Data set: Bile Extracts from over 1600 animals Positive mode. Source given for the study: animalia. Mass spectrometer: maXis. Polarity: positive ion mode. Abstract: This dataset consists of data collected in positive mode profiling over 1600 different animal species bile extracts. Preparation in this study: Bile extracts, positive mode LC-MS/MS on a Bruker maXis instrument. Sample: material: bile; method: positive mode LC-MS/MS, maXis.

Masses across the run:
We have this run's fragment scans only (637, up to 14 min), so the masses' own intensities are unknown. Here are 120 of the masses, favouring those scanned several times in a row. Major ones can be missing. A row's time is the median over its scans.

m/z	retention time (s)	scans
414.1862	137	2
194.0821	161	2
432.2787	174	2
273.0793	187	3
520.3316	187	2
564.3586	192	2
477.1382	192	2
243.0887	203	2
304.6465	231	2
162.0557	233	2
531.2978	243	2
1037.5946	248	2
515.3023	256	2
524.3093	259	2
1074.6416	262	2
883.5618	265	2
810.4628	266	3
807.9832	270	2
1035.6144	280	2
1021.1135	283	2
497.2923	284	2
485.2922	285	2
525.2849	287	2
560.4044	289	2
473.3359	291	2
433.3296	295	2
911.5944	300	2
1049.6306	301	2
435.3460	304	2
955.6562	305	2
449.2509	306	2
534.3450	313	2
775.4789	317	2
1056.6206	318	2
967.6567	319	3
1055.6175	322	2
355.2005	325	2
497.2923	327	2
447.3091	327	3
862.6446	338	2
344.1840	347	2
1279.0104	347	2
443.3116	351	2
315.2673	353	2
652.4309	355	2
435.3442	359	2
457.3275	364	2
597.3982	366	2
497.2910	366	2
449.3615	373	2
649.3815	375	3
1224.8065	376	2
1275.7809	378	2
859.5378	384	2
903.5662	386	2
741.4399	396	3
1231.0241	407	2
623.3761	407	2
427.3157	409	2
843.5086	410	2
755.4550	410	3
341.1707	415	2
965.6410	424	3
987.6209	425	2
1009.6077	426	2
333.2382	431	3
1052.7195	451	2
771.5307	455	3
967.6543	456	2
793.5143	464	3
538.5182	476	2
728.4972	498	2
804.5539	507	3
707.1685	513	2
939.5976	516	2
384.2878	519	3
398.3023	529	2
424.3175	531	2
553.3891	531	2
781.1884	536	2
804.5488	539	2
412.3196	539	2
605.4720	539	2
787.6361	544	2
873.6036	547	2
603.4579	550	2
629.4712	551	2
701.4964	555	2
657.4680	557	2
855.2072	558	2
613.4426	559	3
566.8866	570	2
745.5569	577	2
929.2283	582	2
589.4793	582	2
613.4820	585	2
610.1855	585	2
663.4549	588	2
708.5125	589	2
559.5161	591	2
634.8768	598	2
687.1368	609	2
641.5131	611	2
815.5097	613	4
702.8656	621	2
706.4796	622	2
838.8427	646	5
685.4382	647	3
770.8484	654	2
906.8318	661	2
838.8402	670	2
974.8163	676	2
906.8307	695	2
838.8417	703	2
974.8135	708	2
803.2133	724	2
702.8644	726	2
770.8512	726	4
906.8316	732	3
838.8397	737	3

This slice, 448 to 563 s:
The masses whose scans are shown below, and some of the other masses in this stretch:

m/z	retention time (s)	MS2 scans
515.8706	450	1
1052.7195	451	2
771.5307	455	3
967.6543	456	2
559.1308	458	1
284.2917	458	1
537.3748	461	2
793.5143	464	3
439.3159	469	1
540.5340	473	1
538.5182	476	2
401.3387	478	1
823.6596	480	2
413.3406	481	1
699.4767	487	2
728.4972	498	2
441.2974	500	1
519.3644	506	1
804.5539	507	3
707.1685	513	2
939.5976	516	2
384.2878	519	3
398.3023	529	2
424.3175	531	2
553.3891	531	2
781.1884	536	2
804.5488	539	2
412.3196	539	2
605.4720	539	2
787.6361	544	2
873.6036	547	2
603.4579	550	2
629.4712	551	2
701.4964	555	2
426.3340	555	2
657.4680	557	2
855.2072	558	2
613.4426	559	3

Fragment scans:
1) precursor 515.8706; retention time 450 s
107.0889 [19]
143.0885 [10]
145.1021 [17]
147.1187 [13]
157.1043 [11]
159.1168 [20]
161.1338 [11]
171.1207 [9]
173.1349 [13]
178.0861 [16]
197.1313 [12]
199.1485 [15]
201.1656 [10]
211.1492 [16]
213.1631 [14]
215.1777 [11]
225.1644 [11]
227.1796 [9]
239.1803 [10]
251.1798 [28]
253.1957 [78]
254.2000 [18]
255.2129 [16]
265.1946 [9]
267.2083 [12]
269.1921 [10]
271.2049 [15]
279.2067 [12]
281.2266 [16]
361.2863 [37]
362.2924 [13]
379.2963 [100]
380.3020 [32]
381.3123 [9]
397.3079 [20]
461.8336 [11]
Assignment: By mass alone: 161.1338 C12H17+, 145.1021 C11H13+. No confident formula. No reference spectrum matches.

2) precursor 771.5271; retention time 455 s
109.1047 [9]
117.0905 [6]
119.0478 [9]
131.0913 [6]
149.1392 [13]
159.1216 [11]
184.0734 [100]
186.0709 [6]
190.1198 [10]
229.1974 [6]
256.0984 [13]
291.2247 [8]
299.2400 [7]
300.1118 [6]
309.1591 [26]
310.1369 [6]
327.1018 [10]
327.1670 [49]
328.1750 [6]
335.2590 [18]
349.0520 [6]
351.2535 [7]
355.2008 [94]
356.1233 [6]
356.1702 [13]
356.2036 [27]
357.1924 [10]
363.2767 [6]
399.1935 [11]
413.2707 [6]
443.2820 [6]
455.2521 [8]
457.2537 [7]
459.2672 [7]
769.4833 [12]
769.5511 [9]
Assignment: Ion formula probably C41H76N2O9P+. Estimated probability 0.56.
Fragment ions:
117.0905 C6H13O2+
184.0734 C5H15NO4P+
229.1974 C17H25+
256.0984 C15H14NO3+
299.2400 C21H31O+
328.1750 C16H26NO6+
455.2521 C19H40N2O8P+

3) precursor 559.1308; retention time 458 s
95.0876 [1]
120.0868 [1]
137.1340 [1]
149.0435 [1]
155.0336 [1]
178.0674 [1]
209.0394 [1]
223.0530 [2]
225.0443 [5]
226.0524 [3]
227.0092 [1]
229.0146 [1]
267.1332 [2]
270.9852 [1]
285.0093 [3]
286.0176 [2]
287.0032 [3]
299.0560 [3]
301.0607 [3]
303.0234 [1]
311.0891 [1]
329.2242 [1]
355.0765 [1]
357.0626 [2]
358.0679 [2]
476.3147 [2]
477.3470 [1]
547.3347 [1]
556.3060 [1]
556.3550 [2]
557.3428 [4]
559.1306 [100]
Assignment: By mass alone: 137.1340 C10H17+, 95.0876 C7H11+. No confident formula. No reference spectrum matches.

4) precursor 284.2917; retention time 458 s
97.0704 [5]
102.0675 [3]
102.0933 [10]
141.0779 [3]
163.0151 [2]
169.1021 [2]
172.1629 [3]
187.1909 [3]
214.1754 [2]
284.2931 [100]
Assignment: Ion formula probably C18H38NO+. This scan alone may not settle the call.

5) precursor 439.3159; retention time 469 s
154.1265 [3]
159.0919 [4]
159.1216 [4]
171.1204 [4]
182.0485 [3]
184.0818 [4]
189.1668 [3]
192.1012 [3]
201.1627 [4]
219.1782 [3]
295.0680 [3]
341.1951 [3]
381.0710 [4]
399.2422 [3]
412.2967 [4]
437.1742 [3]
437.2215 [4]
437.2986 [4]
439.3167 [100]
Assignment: The ion is C27H44NaO3+. Another ion of the same compound would help confirm this.

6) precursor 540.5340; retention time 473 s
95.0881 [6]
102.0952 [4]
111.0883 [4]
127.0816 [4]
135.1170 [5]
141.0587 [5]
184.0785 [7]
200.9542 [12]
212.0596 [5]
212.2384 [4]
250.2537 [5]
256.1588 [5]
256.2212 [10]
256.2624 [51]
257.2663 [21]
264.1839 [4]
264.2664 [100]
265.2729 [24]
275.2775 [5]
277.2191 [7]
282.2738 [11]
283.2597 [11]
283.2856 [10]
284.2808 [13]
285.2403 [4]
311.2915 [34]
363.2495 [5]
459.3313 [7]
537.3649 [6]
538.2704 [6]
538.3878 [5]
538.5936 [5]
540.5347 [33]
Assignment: Ion formula probably C34H70NO3+.

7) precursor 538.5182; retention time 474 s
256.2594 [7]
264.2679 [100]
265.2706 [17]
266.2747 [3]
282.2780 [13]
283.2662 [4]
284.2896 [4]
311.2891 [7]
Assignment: Lipid: Cer 18:1;O2/16:0 (C34H67NO3, [M+H]+). Double-bond positions are not determined.
Fragment ions:
264.2679 C18H34N+
282.2780 C18H36NO+

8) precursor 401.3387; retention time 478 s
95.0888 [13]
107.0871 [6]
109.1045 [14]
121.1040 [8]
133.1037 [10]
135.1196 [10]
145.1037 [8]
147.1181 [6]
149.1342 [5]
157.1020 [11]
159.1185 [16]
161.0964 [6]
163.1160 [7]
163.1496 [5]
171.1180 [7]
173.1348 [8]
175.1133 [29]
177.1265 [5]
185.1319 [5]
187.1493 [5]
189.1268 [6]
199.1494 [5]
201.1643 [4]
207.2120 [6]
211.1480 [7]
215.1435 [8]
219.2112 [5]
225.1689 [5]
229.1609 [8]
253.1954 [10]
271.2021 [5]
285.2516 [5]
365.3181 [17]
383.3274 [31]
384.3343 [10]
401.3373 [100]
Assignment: Losses from the precursor: 2 H2O to 365.3181. By mass alone: 171.1180 C13H15+, 163.1496 C12H19+, 157.1020 C12H13+, 149.1342 C11H17+, 147.1181 C11H15+, 107.0871 C8H11+. Ranked ion formulas (unconfirmed): C22H45N2O4+ 0.16. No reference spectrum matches.

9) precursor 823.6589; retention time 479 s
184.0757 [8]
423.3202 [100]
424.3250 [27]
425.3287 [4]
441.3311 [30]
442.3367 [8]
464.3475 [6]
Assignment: The ion is C54H88NaO4+.

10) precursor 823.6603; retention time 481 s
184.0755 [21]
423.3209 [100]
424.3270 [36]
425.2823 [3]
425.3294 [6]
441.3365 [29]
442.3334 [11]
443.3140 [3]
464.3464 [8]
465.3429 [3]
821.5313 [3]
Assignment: The ion is C54H88NaO4+. Estimated probability 0.94. Likely class: Steroids and steroid derivatives.
Fragment ions:
423.3209 C27H44NaO2+

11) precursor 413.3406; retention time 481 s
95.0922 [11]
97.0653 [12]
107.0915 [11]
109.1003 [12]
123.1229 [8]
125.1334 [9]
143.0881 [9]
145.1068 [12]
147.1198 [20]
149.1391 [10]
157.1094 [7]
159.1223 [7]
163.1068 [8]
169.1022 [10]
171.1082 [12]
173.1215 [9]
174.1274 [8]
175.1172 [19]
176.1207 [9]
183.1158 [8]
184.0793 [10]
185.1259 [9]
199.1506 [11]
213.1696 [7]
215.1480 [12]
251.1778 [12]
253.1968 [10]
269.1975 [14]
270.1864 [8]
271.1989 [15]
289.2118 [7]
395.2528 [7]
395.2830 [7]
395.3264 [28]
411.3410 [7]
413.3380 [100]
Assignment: By mass alone: 169.1022 C13H13+, 163.1068 C6H15N2O3+, 149.1391 C5H17N4O+, 125.1334 C9H17+. No confident formula. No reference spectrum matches.

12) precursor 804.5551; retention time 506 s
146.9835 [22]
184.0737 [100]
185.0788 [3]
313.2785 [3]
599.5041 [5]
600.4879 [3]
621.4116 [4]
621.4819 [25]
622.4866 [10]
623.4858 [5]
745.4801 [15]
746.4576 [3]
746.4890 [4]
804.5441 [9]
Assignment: [M+H]+ of PC 38:7, C46H78NO8P. Estimated probability 0.91.
Fragment ions:
146.9835 C4H4O4P+
184.0737 C5H15NO4P+
599.5041 C39H67O4+
745.4801 C43H70O8P+ (loss of C3H9N)

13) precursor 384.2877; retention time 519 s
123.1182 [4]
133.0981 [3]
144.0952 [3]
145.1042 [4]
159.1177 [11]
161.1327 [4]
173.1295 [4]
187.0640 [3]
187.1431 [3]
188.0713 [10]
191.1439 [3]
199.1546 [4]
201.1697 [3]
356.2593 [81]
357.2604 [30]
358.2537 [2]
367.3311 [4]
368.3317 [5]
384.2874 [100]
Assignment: Losses from the precursor: C2H4 to 356.2593. By mass alone: 159.1177 C12H15+. No confident formula. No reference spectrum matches.

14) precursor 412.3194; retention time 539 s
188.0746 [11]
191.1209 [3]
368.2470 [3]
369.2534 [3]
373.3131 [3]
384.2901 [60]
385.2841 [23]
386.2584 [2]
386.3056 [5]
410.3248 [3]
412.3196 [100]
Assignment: The ion is C27H42NO2+. Estimated probability 0.95.
Fragment ions:
373.3131 C25H41O2+ (loss of C2HN)
384.2901 C25H38NO2+ (loss of C2H4)
386.3056 C25H40NO2+ (loss of C2H2)
412.3196 C27H42NO2+ precursor

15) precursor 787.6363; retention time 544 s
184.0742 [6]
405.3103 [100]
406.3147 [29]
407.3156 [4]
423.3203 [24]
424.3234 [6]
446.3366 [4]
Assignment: The ion is C54H84NaO2+. Estimated probability 1.00. Likely class: Steroids and steroid derivatives.
Fragment ions:
405.3103 C27H42NaO+

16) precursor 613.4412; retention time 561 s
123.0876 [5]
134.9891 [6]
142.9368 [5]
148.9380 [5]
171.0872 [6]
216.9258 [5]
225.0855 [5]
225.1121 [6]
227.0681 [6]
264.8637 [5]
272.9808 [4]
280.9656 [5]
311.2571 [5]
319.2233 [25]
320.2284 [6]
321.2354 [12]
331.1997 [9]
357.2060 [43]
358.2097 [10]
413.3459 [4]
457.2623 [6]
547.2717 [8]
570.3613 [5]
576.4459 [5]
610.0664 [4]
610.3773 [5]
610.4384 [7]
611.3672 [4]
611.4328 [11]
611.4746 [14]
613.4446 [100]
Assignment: Ion formula probably C36H62NaO6+.

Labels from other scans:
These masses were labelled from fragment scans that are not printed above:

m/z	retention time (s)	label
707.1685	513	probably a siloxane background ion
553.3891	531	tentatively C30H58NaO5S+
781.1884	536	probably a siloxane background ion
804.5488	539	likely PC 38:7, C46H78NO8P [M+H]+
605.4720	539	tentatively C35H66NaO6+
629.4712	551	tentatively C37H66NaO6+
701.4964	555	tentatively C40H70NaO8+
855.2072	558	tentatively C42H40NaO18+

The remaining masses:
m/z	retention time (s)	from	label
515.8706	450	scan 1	unknown
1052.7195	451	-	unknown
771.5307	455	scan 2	tentatively C41H76N2O9P+
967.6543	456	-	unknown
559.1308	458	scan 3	unknown
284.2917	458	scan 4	tentatively C18H38NO+
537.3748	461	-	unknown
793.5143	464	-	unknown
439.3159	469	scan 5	probably C27H44NaO3+
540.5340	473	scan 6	tentatively C34H70NO3+
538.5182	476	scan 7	Cer 18:1;O2/16:0, C34H67NO3 [M+H]+
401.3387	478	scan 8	unknown
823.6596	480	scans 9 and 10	probably C54H88NaO4+
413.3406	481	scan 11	unknown
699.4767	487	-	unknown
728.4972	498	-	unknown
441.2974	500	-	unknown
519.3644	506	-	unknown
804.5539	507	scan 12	PC 38:7, C46H78NO8P [M+H]+
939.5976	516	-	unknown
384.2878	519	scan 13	unknown
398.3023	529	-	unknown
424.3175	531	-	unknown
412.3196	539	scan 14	C27H42NO2+
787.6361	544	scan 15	C54H84NaO2+
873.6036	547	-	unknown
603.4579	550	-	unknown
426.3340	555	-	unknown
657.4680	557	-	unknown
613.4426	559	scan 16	tentatively C36H62NaO6+